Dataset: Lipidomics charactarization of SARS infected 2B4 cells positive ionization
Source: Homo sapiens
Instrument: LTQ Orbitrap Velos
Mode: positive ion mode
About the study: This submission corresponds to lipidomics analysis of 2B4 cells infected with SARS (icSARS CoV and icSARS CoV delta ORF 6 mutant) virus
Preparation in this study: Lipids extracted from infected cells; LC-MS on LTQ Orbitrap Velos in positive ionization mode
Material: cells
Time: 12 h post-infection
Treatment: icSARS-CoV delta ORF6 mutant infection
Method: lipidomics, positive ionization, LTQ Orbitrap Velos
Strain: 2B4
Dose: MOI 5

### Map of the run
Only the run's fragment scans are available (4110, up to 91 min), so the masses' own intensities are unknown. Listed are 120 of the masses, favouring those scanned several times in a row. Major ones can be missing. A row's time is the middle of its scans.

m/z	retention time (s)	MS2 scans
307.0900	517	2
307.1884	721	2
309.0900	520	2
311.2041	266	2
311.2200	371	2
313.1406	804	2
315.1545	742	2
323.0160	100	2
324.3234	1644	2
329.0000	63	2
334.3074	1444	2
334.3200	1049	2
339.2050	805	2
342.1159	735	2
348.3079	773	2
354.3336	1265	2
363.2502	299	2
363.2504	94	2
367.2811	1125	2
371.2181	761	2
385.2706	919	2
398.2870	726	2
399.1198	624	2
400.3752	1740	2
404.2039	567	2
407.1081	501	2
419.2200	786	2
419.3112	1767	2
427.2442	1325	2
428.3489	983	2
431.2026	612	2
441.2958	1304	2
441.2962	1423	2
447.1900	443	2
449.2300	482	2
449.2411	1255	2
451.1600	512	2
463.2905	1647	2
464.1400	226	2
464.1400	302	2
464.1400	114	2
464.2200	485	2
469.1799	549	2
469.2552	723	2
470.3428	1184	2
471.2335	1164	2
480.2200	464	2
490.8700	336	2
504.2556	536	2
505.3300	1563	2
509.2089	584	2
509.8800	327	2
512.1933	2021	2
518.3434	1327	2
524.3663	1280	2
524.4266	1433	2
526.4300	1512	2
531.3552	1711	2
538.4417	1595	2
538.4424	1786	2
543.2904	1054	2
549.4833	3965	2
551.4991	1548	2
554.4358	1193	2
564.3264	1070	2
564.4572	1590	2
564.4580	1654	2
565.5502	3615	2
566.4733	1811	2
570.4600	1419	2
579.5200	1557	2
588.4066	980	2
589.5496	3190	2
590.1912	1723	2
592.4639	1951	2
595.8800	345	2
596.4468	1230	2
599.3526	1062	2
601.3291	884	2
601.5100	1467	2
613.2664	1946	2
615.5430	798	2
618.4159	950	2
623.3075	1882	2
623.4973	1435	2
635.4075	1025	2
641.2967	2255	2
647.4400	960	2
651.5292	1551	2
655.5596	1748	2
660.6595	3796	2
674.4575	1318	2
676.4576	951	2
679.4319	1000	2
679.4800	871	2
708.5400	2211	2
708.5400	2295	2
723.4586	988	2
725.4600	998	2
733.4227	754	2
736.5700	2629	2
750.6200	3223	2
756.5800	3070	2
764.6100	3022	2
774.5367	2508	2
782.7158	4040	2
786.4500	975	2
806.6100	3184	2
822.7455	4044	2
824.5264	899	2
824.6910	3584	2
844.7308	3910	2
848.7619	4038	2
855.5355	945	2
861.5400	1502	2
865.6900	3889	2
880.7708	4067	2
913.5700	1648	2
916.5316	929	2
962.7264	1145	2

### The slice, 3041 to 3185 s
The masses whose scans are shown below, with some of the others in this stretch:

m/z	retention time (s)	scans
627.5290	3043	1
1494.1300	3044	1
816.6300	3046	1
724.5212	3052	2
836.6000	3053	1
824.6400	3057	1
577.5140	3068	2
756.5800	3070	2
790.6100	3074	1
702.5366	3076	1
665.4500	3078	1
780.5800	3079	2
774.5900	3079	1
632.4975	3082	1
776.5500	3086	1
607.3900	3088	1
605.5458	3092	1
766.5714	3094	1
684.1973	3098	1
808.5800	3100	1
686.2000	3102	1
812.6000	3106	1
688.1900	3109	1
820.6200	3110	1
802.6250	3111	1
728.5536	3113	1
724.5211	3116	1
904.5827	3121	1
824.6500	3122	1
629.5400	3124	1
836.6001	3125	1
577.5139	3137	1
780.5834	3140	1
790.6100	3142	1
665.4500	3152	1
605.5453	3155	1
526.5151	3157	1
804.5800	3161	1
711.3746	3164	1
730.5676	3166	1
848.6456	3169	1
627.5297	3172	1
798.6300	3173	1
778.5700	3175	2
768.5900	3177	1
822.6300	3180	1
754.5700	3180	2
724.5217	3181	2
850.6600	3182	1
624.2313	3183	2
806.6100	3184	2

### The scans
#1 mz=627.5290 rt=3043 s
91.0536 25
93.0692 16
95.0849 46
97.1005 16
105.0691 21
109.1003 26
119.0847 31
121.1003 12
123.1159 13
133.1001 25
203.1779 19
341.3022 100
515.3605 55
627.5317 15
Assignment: Ion C41H71O4+, likely [M+H-H2O]+ of C41H72O5; structure open.
Peaks: m/z 91.0536 C7H7+ | m/z 93.0692 C7H9+ | m/z 95.0849 C7H11+ | m/z 97.1005 C7H13+ | m/z 105.0691 C8H9+ | m/z 109.1003 C8H13+ | m/z 119.0847 C9H11+ | m/z 121.1003 C9H13+ | m/z 123.1159 C9H15+ | m/z 133.1001 C10H13+ | m/z 203.1779 C15H23+ | m/z 341.3022 C21H41O3+ | m/z 627.5317 C41H71O4+ (precursor)

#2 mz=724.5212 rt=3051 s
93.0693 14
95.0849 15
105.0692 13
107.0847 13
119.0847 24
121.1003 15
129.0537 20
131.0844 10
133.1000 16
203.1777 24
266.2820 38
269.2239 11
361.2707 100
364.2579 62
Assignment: The ion is C41H75NO7P+. Class: Glycerophospholipids.
Peaks: m/z 93.0693 C7H9+ | m/z 95.0849 C7H11+ | m/z 105.0692 C8H9+ | m/z 107.0847 C8H11+ | m/z 119.0847 C9H11+ | m/z 121.1003 C9H13+ | m/z 129.0537 C6H9O3+ | m/z 131.0844 C10H11+ | m/z 133.1000 C10H13+ | m/z 203.1777 C15H23+ | m/z 266.2820 C18H36N+ | m/z 269.2239 C20H29+ | m/z 361.2707 C23H37O3+ | m/z 364.2579 C18H39NO4P+

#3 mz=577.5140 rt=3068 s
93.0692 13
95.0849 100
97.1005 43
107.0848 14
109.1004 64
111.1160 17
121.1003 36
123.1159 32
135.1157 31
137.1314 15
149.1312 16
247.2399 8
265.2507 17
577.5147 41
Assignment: The ion is C37H69O4+. Class: Glycerolipids.
Peaks: m/z 93.0692 C7H9+ | m/z 95.0849 C7H11+ | m/z 97.1005 C7H13+ | m/z 107.0848 C8H11+ | m/z 109.1004 C8H13+ | m/z 111.1160 C8H15+ | m/z 121.1003 C9H13+ | m/z 123.1159 C9H15+ | m/z 135.1157 C10H15+ | m/z 137.1314 C10H17+ | m/z 149.1312 C11H17+ | m/z 247.2399 C18H31+ | m/z 265.2507 C18H33O+ | m/z 577.5147 C37H69O4+ (precursor)

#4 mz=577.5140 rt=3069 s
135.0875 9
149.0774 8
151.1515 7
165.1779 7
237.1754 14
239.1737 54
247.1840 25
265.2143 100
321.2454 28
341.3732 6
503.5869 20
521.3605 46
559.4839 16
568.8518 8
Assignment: Best ion formula, uncertain: C37H69O4+.

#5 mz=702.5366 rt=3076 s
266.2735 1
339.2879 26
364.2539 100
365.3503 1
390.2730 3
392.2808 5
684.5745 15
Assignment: The ion is C39H77NO7P+.

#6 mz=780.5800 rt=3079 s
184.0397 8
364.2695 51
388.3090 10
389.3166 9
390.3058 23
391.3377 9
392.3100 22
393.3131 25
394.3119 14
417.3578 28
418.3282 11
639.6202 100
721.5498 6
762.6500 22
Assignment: Best ion formula, uncertain: C45H83NO7P+. This scan alone may not settle the call.

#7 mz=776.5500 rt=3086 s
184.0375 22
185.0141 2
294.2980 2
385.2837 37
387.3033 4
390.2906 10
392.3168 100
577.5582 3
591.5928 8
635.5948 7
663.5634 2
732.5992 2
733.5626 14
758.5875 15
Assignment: The ion is C45H79NO7P+. Class: Glycerophospholipids. This scan alone may not settle the call.
Peaks: m/z 184.0375 C11H6NO2+ | m/z 385.2837 C22H42O3P+

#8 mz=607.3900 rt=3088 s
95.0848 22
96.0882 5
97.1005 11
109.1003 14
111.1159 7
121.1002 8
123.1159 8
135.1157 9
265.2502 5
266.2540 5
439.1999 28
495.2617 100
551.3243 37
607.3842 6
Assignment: Ion C38H56O4P+, likely [M+H]+ of C38H55O4P; structure open.
Peaks: m/z 95.0848 C7H11+ | m/z 97.1005 C7H13+ | m/z 109.1003 C8H13+ | m/z 111.1159 C8H15+ | m/z 121.1002 C9H13+ | m/z 123.1159 C9H15+ | m/z 135.1157 C10H15+ | m/z 265.2502 C18H33O+ | m/z 439.1999 C26H32O4P+ | m/z 495.2617 C30H40O4P+ | m/z 551.3243 C34H48O4P+ | m/z 607.3842 C38H56O4P+ (precursor)
Ranked candidates for C38H55O4P [M+H]+: CC(C)(C)c1ccc(OP(=O)(Oc2ccc(C(C)(C)C)cc2C(C)(C)C)Oc2ccc(C(C)(C)C)cc2C(C)(C)C)cc1 (in silico), p=15% | (2-tert-butylphenyl) bis(2,4-ditert-butylphenyl) phosphate, CC(C)(C)c1ccc(OP(=O)(Oc2ccccc2C(C)(C)C)Oc2ccc(C(C)(C)C)cc2C(C)(C)C)c(C(C)(C)C)c1, p=6% | not listed, p=79%

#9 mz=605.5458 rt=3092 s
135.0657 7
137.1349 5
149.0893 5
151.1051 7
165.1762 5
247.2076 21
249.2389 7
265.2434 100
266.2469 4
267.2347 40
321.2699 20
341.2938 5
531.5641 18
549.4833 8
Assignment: Best ion formula, uncertain: C39H73O4+. This scan alone may not settle the call.

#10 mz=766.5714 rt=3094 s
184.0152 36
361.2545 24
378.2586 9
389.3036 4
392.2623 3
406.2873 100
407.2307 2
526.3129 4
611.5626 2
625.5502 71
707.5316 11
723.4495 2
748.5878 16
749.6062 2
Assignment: Best ion formula, uncertain: C44H81NO7P+. This scan alone may not settle the call.

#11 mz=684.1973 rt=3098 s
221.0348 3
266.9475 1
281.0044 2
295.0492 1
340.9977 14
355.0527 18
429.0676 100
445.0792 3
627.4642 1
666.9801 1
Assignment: Reads as siloxane background ion. This scan alone may not settle the call.

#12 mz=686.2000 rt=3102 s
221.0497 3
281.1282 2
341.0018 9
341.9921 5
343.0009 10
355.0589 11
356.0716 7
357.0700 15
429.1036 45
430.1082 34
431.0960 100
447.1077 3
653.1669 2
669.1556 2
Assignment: Reads as siloxane background ion. This scan alone may not settle the call.

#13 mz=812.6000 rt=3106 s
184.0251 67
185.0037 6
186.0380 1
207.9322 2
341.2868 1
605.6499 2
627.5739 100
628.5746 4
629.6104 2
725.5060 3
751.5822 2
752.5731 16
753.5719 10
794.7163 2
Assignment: A weak lead: PC 38:4, C46H84NO8P, [M+H]+. The selected precursor is its M+2 isotope peak.

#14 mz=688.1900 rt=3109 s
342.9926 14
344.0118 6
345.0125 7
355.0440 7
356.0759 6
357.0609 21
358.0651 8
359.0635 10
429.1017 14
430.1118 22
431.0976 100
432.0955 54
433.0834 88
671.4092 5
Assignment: Formula candidates: C24H39N3O18P+ 0.08.

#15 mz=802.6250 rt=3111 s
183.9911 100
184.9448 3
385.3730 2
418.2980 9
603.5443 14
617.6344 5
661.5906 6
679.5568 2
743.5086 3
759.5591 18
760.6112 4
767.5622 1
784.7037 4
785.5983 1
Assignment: Best ion formula, uncertain: C45H89NO8P+. This scan alone may not settle the call.
Peaks: m/z 183.9911 C7H5O4P+•

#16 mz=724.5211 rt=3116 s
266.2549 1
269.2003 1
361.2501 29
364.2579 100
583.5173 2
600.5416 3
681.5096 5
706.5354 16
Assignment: Best ion formula, uncertain: C41H75NO7P+.
Peaks: m/z 361.2501 C26H33O+ | m/z 364.2579 C18H39NO4P+

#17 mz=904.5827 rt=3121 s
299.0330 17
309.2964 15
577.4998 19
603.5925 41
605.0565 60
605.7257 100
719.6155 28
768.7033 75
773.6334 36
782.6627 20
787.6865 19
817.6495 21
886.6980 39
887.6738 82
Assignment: Best ion formula, uncertain: C47H87NO13P+. Some main peaks are unassigned, so the spectrum may be mixed.

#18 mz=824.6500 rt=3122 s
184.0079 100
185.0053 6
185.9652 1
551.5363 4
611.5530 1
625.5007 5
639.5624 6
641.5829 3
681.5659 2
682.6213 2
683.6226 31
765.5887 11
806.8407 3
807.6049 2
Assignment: Best ion formula, uncertain: C48H91NO7P+. This scan alone may not settle the call.

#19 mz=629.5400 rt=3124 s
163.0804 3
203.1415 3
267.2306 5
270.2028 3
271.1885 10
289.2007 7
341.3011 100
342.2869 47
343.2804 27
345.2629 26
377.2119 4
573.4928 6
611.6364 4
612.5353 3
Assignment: Formula candidates: C36H73N2O6+ 0.42.

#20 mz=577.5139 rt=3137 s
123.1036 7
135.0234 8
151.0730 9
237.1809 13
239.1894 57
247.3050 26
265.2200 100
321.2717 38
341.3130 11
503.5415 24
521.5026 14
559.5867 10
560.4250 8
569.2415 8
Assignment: The ion is C37H69O4+. This scan alone may not settle the call.

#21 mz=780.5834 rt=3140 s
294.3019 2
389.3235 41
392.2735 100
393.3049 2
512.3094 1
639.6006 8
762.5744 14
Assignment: Best ion formula, uncertain: C45H83NO7P+.

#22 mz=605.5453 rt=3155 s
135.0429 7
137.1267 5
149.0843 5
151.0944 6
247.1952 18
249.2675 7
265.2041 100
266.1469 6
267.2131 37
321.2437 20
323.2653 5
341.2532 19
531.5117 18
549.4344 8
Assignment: The ion is C39H73O4+. This scan alone may not settle the call.

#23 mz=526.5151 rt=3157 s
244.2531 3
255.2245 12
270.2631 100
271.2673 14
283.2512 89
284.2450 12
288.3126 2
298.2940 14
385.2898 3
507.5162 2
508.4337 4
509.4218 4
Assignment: The ion is C33H68NO3+. This scan alone may not settle the call.

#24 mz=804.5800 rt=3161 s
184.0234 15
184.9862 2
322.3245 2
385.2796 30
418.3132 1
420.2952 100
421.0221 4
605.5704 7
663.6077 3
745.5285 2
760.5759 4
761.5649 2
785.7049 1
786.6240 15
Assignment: Best ion formula, uncertain: C47H83NO7P+. This scan alone may not settle the call.

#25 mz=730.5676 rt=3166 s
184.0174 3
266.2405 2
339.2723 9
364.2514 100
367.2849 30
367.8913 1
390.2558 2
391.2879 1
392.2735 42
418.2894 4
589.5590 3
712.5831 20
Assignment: Ion C41H81NO7P+, likely [M+H]+ of C41H80NO7P; structure open. This scan alone may not settle the call.
Peaks: m/z 367.2849 C25H37NO+•

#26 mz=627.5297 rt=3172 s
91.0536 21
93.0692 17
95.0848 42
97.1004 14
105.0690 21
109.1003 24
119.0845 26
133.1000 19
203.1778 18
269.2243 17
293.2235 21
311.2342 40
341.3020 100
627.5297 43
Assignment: Ion C41H71O4+, likely [M+H-H2O]+ of C41H72O5; structure open.
Peaks: m/z 91.0536 C7H7+ | m/z 93.0692 C7H9+ | m/z 95.0848 C7H11+ | m/z 97.1004 C7H13+ | m/z 105.0690 C8H9+ | m/z 109.1003 C8H13+ | m/z 119.0845 C9H11+ | m/z 133.1000 C10H13+ | m/z 203.1778 C15H23+ | m/z 269.2243 C20H29+ | m/z 293.2235 C22H29+ | m/z 311.2342 C22H31O+ | m/z 341.3020 C21H41O3+ | m/z 627.5297 C41H71O4+ (precursor)

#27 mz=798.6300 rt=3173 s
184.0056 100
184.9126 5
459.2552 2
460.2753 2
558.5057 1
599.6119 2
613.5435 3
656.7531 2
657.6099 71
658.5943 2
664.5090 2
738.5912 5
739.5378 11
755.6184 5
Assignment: Best ion formula, uncertain: C46H89NO7P+. This scan alone may not settle the call.
Peaks: m/z 657.6099 C44H81O3+

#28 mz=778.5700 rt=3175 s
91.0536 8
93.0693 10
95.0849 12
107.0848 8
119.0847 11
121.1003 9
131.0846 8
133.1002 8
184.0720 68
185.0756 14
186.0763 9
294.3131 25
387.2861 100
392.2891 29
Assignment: The ion is C45H81NO7P+. Class: Glycerophospholipids.
Peaks: m/z 91.0536 C7H7+ | m/z 93.0693 C7H9+ | m/z 95.0849 C7H11+ | m/z 107.0848 C8H11+ | m/z 119.0847 C9H11+ | m/z 121.1003 C9H13+ | m/z 131.0846 C10H11+ | m/z 133.1002 C10H13+ | m/z 184.0720 C5H15NO4P+ | m/z 294.3131 C20H40N+ | m/z 387.2861 C25H39O3+ | m/z 392.2891 C20H43NO4P+

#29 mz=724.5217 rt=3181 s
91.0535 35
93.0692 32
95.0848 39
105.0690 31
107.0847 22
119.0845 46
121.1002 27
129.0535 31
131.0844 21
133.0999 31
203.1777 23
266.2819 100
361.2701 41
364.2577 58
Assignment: The ion is C41H75NO7P+. Class: Glycerophospholipids.
Peaks: m/z 91.0535 C7H7+ | m/z 93.0692 C7H9+ | m/z 95.0848 C7H11+ | m/z 105.0690 C8H9+ | m/z 107.0847 C8H11+ | m/z 119.0845 C9H11+ | m/z 121.1002 C9H13+ | m/z 129.0535 C6H9O3+ | m/z 131.0844 C10H11+ | m/z 133.0999 C10H13+ | m/z 203.1777 C15H23+ | m/z 266.2819 C18H36N+ | m/z 361.2701 C23H37O3+ | m/z 364.2577 C18H39NO4P+

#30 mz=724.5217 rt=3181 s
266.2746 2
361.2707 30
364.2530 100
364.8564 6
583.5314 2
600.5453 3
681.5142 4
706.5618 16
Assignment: Best ion formula, uncertain: C41H75NO7P+.

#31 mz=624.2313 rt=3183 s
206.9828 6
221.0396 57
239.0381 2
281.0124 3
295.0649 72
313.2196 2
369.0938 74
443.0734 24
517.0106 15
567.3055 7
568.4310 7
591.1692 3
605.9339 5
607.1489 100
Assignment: Reads as siloxane background ion. This scan alone may not settle the call.

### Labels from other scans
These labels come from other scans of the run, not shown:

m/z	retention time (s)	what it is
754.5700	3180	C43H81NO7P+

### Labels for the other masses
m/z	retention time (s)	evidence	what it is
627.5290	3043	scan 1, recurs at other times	probably C41H72O5 [M+H-H2O]+ (perhaps background, or a peak's tail)
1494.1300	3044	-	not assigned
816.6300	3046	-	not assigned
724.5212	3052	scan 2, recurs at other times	C41H75NO7P+ (perhaps background, or a peak's tail)
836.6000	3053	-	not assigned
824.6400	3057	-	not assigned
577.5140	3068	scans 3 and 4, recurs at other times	C37H69O4+ (perhaps background, or a peak's tail)
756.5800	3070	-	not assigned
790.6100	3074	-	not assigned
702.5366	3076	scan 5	probably C39H77NO7P+
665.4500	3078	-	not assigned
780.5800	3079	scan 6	tentatively C45H83NO7P+
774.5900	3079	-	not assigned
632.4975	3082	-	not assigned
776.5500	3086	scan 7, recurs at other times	probably C45H79NO7P+ (perhaps background, or a peak's tail)
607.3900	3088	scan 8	probably C38H55O4P [M+H]+
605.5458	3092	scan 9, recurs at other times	tentatively C39H73O4+ (perhaps background, or a peak's tail)
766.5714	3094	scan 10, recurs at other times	tentatively C44H81NO7P+ (perhaps background, or a peak's tail)
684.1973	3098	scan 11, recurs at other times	probably a siloxane background ion (perhaps background, or a peak's tail)
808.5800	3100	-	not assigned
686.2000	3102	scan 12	probably a siloxane background ion
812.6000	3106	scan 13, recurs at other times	perhaps an isotope peak of C46H85NO8P+ (perhaps background, or a peak's tail)
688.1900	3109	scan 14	not assigned
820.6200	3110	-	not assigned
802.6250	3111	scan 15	tentatively C45H89NO8P+
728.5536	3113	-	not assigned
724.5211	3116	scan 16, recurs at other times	tentatively C41H75NO7P+ (perhaps background, or a peak's tail)
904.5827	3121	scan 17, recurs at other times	tentatively C47H87NO13P+ (the spectrum may be mixed) (perhaps background, or a peak's tail)
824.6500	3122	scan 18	tentatively C48H91NO7P+
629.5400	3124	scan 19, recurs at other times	not assigned (perhaps background, or a peak's tail)
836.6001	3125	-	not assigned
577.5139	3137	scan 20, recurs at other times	probably C37H69O4+ (perhaps background, or a peak's tail)
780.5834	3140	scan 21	tentatively C45H83NO7P+
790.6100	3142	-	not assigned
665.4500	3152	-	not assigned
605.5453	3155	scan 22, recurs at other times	probably C39H73O4+ (perhaps background, or a peak's tail)
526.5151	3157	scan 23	probably C33H68NO3+
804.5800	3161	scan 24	tentatively C47H83NO7P+
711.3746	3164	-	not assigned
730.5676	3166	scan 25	probably C41H80NO7P [M+H]+
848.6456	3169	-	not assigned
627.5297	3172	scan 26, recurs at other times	probably C41H72O5 [M+H-H2O]+ (perhaps background, or a peak's tail)
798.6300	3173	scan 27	tentatively C46H89NO7P+
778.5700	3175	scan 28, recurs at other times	C45H81NO7P+ (perhaps background, or a peak's tail)
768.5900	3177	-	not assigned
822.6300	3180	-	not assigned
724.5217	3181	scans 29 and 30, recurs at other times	C41H75NO7P+ (perhaps background, or a peak's tail)
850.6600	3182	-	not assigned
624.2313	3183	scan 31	probably a siloxane background ion
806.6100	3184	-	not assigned